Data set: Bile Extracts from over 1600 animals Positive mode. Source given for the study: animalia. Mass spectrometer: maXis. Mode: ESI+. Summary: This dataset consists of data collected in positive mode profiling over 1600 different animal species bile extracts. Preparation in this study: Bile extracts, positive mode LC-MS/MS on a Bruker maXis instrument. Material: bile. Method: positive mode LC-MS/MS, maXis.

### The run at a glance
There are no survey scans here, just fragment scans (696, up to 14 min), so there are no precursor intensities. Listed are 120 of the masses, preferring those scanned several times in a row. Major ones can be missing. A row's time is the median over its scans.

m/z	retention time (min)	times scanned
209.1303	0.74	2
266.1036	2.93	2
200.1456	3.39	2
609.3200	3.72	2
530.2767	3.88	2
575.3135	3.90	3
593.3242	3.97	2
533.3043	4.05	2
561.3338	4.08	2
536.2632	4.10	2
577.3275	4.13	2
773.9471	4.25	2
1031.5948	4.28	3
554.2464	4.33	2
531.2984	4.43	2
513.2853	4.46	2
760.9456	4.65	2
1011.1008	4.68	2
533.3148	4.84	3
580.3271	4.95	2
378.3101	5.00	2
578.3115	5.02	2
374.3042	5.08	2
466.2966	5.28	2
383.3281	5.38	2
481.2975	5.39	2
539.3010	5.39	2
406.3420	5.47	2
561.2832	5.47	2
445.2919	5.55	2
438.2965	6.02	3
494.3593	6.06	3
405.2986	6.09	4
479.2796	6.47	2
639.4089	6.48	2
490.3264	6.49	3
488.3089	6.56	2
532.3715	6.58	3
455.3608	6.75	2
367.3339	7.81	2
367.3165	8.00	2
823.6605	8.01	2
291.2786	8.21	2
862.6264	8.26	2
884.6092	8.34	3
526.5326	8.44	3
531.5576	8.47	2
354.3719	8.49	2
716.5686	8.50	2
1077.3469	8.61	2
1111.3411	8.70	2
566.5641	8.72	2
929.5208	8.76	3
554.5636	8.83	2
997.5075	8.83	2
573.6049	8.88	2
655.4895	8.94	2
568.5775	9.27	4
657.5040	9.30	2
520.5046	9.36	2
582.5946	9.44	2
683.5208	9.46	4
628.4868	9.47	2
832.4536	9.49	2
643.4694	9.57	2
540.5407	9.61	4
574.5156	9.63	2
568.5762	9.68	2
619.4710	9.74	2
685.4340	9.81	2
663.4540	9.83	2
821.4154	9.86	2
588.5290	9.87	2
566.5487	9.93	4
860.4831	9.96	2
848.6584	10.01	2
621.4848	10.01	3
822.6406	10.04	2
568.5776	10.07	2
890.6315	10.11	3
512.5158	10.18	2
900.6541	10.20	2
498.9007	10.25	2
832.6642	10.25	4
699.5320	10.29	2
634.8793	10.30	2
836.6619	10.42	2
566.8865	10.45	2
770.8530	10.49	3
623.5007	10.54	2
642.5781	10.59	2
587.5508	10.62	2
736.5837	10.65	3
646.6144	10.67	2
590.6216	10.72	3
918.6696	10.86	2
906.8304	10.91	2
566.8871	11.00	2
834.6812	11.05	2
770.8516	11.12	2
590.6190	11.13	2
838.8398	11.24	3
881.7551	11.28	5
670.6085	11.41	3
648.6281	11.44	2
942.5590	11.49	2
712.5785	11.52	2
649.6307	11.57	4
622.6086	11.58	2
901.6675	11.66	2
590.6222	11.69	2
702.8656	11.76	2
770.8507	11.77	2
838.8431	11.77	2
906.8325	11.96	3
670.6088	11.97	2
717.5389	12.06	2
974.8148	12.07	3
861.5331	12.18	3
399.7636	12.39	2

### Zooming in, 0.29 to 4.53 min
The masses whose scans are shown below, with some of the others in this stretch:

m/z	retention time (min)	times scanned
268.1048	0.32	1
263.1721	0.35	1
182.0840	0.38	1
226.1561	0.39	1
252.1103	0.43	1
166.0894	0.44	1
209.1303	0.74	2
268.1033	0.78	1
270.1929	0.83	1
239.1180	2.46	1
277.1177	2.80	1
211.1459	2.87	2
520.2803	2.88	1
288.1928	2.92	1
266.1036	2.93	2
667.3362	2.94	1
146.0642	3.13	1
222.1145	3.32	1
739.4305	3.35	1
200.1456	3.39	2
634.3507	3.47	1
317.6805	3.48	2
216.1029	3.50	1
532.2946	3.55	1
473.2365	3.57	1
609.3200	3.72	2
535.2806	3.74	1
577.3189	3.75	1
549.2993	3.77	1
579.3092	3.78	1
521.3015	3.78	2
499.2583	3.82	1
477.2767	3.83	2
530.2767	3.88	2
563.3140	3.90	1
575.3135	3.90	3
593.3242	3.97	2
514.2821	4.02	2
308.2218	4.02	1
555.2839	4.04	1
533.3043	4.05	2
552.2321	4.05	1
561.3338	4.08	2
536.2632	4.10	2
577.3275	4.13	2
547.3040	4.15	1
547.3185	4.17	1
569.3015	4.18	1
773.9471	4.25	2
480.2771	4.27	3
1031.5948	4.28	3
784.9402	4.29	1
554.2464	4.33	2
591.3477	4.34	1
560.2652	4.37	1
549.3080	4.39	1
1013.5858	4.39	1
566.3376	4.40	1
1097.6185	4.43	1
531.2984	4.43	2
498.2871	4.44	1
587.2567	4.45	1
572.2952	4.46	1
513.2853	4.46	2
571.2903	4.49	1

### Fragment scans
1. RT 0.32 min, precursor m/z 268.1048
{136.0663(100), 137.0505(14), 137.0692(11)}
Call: Tentative composition C10H14N5O4+. A better scan would help confirm this. Much of the strong signal is not assigned to this ion.

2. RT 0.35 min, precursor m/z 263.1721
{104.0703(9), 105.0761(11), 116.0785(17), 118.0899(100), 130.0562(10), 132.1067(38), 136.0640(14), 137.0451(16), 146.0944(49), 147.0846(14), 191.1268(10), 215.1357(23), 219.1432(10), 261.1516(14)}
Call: Small ions: 104.0703 C4H10NO2+.

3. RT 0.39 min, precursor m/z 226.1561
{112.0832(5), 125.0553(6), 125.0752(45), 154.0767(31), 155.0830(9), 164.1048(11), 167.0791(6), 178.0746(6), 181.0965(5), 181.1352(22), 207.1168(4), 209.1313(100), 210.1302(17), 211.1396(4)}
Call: Tentative composition C11H20N3O2+. A better scan would help confirm this.

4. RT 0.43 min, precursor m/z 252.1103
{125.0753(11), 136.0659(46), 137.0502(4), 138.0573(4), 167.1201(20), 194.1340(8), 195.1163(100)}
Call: The ion is C10H14N5O3+. A better scan would help confirm this. Much of the strong signal is not assigned to this ion.

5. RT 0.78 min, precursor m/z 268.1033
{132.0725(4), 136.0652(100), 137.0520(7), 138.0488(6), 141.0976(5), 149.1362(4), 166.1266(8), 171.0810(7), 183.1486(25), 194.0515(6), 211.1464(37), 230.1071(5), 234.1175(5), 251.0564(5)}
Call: Tentative composition C10H14N5O4+. A better scan would help confirm this. Much of the strong signal is not assigned to this ion.

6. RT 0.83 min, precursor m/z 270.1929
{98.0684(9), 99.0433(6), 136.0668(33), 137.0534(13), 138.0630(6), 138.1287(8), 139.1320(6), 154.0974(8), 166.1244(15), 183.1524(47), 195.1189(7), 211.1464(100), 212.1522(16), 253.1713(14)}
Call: Tentative composition C12H24N5O2+. A better scan would help confirm this. Much of the strong signal is not assigned to this ion.

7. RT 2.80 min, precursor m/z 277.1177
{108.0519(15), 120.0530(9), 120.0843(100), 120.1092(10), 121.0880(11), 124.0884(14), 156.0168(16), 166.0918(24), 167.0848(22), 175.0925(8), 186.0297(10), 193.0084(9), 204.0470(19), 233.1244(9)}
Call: C14H17N2O4+; most likely C14H16N2O4 as [M+H]+. No structure assigned. Much of the strong signal is not assigned to this ion.

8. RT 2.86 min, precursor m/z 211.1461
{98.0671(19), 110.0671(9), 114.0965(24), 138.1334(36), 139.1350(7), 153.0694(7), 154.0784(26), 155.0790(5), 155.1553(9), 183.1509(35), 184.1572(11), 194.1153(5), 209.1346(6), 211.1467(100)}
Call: Mass differences fit CO to 183.1509. Small ions: 155.1553 C9H19N2+.

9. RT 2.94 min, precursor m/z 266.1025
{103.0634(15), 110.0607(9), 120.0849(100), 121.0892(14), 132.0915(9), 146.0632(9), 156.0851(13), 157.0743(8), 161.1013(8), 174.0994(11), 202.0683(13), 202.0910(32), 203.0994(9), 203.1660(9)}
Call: The ion is C13H16NO5+. A better scan would help confirm this. Much of the strong signal is not assigned to this ion.

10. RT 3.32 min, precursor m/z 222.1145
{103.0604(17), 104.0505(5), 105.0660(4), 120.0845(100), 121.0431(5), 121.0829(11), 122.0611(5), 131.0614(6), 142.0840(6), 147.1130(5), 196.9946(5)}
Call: Ranked ion formulas (unconfirmed): C9H20NO3S+, score 0.18. Small ions: 104.0505 C7H6N+.

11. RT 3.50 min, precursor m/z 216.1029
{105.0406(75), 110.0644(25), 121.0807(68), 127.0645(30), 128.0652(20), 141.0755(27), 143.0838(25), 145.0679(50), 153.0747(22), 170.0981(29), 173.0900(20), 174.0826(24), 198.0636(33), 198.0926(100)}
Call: Mass differences fit H2O to 198.0926, CH2O2 to 170.0981.

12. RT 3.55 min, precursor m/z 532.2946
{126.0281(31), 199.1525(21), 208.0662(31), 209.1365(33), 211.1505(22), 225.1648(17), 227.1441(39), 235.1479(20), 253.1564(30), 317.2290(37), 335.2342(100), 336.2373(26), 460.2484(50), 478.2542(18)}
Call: C26H46NO8S+; most likely C26H45NO8S as [M+H]+. No structure assigned. Likely class: Steroids and steroid derivatives.
Candidates for C26H45NO8S [M+H]+, with the chance of each: CC(CCC(=O)NCCS(=O)(=O)O)C1CCC2(O)C3C(O)CC4CC(O)CC(O)C4(C)C3CCC12C (0.04); CC(CCC(=O)NCCS(=O)(=O)O)C1CCC2C3C(O)C(O)C4CC(O)CCC4(C)C3CC(O)C12C (in silico) (0.03); CC(CCC(=O)NCCS(=O)(=O)O)C1CCC2C3C(O)CC4CC(O)CC(O)C4(C)C3CC(O)C12C (in silico) (0.03); other (0.90)
Peak assignments: 460.2484: C23H40O7S+•; 317.2290: C21H33S+; 235.1479: C18H19+; 227.1441: C16H19O+; 225.1648: C17H21+; 211.1505: C13H23S+; 209.1365: C13H21S+; 199.1525: C12H23S+

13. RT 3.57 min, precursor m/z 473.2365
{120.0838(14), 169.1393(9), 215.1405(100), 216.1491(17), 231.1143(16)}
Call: Tentative composition C24H33N4O6+. A better scan would help confirm this.
Peak assignments: 231.1143: C13H15N2O2+; 216.1491: C13H18N3+; 215.1405: C10H19N2O3+

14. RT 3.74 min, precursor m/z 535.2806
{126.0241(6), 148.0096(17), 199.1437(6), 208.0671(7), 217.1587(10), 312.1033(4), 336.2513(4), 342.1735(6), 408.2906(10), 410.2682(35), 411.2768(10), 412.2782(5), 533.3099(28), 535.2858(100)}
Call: Unassigned.

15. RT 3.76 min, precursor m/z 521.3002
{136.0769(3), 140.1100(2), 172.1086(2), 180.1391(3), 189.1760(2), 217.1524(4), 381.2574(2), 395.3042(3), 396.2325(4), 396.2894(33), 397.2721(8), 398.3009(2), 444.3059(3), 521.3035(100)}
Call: Small ions: 136.0769 C8H10NO+.

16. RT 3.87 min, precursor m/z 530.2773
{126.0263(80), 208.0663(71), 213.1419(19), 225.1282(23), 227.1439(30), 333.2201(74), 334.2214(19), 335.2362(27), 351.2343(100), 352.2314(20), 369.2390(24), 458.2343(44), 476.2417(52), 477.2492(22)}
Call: C26H44NO8S+; most likely C26H43NO8S as [M+H]+. No structure assigned. Likely class: Steroids and steroid derivatives.
Candidates for C26H43NO8S [M+H]+, with the chance of each: CC(C=CC(=O)NCCS(=O)(=O)O)C1CCC2C3C(O)C(O)C4CC(O)CCC4(C)C3CC(O)C12C (0.10); other (0.90)
Peak assignments: 477.2492: C23H41O8S+ (C3H3N lost); 476.2417: C23H40O8S+•; 458.2343: C26H36NO4S+; 335.2362: C24H31O+; 333.2201: C24H29O+; 227.1439: C16H19O+; 225.1282: C16H17O+

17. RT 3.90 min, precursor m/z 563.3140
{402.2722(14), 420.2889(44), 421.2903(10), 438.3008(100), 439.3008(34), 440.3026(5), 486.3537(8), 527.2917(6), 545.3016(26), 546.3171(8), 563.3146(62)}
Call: Ranked ion formulas (unconfirmed): C30H47N2O6S+, score 0.63. If right, neutral C30H46N2O6S, [M+H]+. Under C30H47N2O6S+: fragments: 545.3016 C30H45N2O5S+, 527.2917 C30H43N2O4S+, 420.2889 C28H38NO2+.

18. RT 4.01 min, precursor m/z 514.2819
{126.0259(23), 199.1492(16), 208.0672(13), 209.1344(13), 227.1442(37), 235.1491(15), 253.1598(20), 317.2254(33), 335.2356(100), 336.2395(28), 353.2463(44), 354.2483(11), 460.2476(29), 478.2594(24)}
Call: Likely 7-oxo-taurodeoxycholate, CC(CCC(=O)NCCS(=O)(=O)O)C1CCC2C3C(=O)CC4CC(O)CCC4(C)C3CC(O)C12C (C26H43NO7S, [M+H]+). Likely class: Steroids and steroid derivatives.
Candidates for C26H43NO7S [M+H]+, with the chance of each: 7-oxo-taurodeoxycholate, CC(CCC(=O)NCCS(=O)(=O)O)C1CCC2C3C(=O)CC4CC(O)CCC4(C)C3CC(O)C12C (0.70); other (0.30)
Peak assignments: 478.2594: C26H40NO5S+ (2 H2O lost); 460.2476: C23H40O7S+•; 353.2463: C24H33O2+; 335.2356: C24H31O+; 317.2254: C24H29+; 253.1598: C18H21O+; 235.1491: C18H19+; 227.1442: C16H19O+; 199.1492: C15H19+

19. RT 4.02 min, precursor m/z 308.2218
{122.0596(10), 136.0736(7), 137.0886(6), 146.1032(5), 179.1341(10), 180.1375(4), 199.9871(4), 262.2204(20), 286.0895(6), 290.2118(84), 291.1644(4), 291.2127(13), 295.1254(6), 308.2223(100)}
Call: C18H30NO3+; most likely C18H29NO3 as [M+H]+. No structure assigned. A better scan would help confirm this.
Candidates for C18H29NO3 [M+H]+, with the chance of each: O=C(O)CC1(CN2CC3(CCCCC3)CC2=O)CCCCC1 (0.25); other (0.75)
Peak assignments: 308.2223: C18H30NO3+ precursor; 290.2118: C18H28NO2+ (H2O lost); 122.0596: C7H8NO+

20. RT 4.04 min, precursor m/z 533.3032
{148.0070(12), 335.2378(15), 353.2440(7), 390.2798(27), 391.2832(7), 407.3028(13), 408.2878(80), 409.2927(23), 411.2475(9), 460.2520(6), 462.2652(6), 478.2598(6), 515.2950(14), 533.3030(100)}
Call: Tentative composition C29H45N2O5S+. Likely class: Steroids and steroid derivatives.
Peak assignments: 533.3030: C29H45N2O5S+ precursor; 515.2950: C29H43N2O4S+ (H2O lost); 478.2598: C26H40NO5S+ (C3H5N lost); 462.2652: C26H40NO4S+ (C3H5NO lost); 460.2520: C26H38NO4S+ (C3H7NO lost); 411.2475: C25H35N2OS+; 408.2878: C27H38NO2+; 407.3028: C24H41NO4+•; 390.2798: C27H36NO+; 353.2440: C19H33N2O4+; 148.0070: C4H6NO3S+

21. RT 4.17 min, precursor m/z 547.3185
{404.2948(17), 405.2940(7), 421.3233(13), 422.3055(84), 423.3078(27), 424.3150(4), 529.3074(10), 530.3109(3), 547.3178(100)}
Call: Ranked ion formulas (unconfirmed): C30H47N2O5S+, score 0.54. If right, neutral C30H46N2O5S, [M+H]+. Under C30H47N2O5S+: fragment formulas: 529.3074 C30H45N2O4S+, 422.3055 C28H40NO2+, 405.2940 C24H41N2OS+, 404.2948 C28H38NO+. Mass differences fit H2O to 529.3074.

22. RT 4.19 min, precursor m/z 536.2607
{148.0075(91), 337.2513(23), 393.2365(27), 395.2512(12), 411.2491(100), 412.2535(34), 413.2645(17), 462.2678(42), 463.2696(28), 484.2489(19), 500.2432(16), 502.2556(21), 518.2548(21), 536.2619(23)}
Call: Appears at about the same time as scan 18, and together they fit one molecule, C26H43NO7S, as [M+H]+ there and [M+Na]+ here. That would make the ion C26H43NNaO7S+.
Peak assignments: 536.2619: C26H43NNaO7S+ precursor; 518.2548: C26H41NNaO6S+ (H2O lost); 413.2645: C24H38NaO4+; 411.2491: C24H36NaO4+; 395.2512: C22H37NO3S+•; 148.0075: C4H6NO3S+

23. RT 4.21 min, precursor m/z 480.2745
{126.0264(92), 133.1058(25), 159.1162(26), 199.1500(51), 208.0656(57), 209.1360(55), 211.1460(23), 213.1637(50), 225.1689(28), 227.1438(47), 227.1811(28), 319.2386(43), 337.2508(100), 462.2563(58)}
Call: The ion is C26H42NO5S+. A better scan would help confirm this.

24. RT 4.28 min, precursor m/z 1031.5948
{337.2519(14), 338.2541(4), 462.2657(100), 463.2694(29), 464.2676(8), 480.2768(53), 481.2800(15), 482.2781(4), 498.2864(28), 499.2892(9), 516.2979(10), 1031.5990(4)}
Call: The ion is C52H91N2O14S2+. Likely class: Steroids and steroid derivatives.

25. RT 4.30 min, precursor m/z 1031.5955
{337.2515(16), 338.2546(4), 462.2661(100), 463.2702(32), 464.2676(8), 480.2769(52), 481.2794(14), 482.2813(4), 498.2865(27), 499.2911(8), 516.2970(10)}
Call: The ion is C52H91N2O14S2+. Likely class: Steroids and steroid derivatives.

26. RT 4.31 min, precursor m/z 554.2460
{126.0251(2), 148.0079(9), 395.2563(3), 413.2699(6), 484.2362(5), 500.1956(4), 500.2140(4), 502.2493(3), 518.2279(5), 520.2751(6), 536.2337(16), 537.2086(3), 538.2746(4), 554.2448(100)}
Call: Mass differences fit 2 H2O to 518.2279, 3 H2O to 500.2140.

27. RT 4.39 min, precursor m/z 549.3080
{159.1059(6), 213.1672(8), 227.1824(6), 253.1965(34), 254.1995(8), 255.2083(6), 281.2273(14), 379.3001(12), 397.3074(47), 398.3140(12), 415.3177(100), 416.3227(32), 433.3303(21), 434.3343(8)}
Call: The ion is C27H49O9S+. A better scan would help confirm this. Much of the strong signal is not assigned to this ion.

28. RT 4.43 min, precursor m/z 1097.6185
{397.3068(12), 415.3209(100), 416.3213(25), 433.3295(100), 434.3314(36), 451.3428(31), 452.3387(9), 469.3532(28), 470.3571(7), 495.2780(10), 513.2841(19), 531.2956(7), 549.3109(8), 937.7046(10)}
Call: Tentative composition C54H97O18S2+.
Peak assignments: 433.3295: C27H45O4+; 415.3209: C27H43O3+

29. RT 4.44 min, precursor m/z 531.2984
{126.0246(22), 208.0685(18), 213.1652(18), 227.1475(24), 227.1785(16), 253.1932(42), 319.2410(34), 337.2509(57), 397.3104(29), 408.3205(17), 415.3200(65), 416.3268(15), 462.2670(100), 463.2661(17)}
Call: The ion is C27H47O8S+. Likely class: Steroids and steroid derivatives.
Candidates for C27H48O9S [M+H-H2O]+, with the chance of each: 5beta-scymnol sulfate, CC(CCC(O)C(CO)COS(=O)(=O)O)C1CCC2C3C(O)CC4CC(O)CCC4(C)C3CC(O)C12C (0.11); other (0.89)
Peak assignments: 463.2661: C26H39O7+; 337.2509: C24H33O+; 319.2410: C24H31+; 227.1785: C17H23+; 227.1475: C13H23OS+; 213.1652: C16H21+

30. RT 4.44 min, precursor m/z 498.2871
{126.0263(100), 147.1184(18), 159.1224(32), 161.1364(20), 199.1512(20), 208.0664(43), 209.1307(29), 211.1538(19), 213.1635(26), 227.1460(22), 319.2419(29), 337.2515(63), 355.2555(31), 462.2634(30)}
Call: The ion is C26H44NO6S+. Likely class: Steroids and steroid derivatives.
Peak assignments: 337.2515: C24H33O+; 319.2419: C24H31+; 227.1460: C13H23OS+; 213.1635: C16H21+; 199.1512: C12H23S+; 161.1364: C9H21S+

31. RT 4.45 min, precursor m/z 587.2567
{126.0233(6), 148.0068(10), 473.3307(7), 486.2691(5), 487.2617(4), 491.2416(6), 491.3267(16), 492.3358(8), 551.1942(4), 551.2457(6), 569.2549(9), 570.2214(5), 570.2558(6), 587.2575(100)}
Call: No annotation.

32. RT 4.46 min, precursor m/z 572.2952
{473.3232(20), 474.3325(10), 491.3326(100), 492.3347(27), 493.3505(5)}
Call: Tentative composition C27H48NaO9S+. The selected precursor is its M+1 isotope peak.

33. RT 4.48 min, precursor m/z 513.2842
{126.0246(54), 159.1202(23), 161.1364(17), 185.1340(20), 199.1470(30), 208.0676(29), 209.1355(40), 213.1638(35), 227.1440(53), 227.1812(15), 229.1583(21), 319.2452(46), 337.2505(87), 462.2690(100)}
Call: Tentative composition C27H45O7S+. Likely class: Steroids and steroid derivatives. A better scan would help confirm this.
Candidates for C27H48O9S [M+H-2H2O]+, with the chance of each: 5beta-scymnol sulfate, CC(CCC(O)C(CO)COS(=O)(=O)O)C1CCC2C3C(O)CC4CC(O)CCC4(C)C3CC(O)C12C (0.32); other (0.68)
Peak assignments: 337.2505: C24H33O+; 319.2452: C21H35S+; 229.1583: C16H21O+; 227.1440: C16H19O+; 213.1638: C16H21+; 209.1355: C13H21S+; 199.1470: C15H19+; 161.1364: C9H21S+; 159.1202: C9H19S+

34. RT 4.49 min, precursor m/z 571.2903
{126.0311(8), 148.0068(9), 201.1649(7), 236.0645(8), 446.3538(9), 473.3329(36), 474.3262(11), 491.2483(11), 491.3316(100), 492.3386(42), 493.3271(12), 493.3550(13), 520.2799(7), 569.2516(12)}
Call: C27H48NaO9S+; most likely C27H48O9S as [M+Na]+. No structure assigned.

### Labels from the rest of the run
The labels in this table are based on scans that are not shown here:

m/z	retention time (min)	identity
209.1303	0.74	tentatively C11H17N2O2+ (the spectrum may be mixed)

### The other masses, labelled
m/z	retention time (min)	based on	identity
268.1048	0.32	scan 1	tentatively C10H14N5O4+ (the spectrum may be mixed)
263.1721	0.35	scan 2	unknown
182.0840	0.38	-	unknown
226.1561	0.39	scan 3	tentatively C11H20N3O2+
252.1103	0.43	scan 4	probably C10H14N5O3+ (the spectrum may be mixed)
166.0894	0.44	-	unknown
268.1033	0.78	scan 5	tentatively C10H14N5O4+ (the spectrum may be mixed)
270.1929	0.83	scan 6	tentatively C12H24N5O2+ (the spectrum may be mixed)
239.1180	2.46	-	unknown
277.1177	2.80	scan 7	probably C14H16N2O4 [M+H]+ (the spectrum may be mixed)
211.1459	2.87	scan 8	unknown
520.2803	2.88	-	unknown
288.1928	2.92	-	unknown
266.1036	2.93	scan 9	probably C13H16NO5+ (the spectrum may be mixed)
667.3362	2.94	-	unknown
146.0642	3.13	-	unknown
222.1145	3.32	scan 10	unknown
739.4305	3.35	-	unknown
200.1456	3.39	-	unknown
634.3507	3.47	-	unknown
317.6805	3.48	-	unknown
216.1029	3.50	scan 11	unknown
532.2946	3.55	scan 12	probably C26H45NO8S [M+H]+
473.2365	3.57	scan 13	tentatively C24H33N4O6+
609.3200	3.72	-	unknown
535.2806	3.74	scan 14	unknown
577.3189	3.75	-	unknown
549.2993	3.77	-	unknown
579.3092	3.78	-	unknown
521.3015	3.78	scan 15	unknown
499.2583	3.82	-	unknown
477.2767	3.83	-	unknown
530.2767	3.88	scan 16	probably C26H43NO8S [M+H]+
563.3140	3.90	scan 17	unknown
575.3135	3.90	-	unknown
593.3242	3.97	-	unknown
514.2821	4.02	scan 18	likely 7-oxo-taurodeoxycholate, C26H43NO7S [M+H]+
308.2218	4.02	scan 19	probably C18H29NO3 [M+H]+
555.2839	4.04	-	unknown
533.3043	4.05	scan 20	tentatively C29H45N2O5S+
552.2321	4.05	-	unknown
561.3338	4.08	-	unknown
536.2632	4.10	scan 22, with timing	probably [M+Na]+ of the molecule that gives 514.2821 (likely 7-oxo-taurodeoxycholate)
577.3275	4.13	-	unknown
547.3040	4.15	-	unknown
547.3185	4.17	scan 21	unknown
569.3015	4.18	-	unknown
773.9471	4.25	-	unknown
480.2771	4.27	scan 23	probably C26H42NO5S+
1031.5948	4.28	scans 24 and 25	C52H91N2O14S2+
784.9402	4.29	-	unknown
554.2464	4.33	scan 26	unknown
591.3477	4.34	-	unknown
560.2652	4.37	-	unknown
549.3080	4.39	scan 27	probably C27H49O9S+ (the spectrum may be mixed)
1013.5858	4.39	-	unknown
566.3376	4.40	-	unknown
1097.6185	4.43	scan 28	tentatively C54H97O18S2+
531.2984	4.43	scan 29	C27H47O8S+
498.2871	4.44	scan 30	C26H44NO6S+
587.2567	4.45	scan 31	unknown
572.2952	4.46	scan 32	perhaps an isotope peak of C27H48NaO9S+
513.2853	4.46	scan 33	tentatively C27H45O7S+
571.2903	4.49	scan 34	probably C27H48O9S [M+Na]+

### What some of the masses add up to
- At 4.02 min, 2 masses probably come from one molecule, likely 7-oxo-taurodeoxycholate (C26H43NO7S): 514.2821 [M+H]+ and 536.2632 [M+Na]+.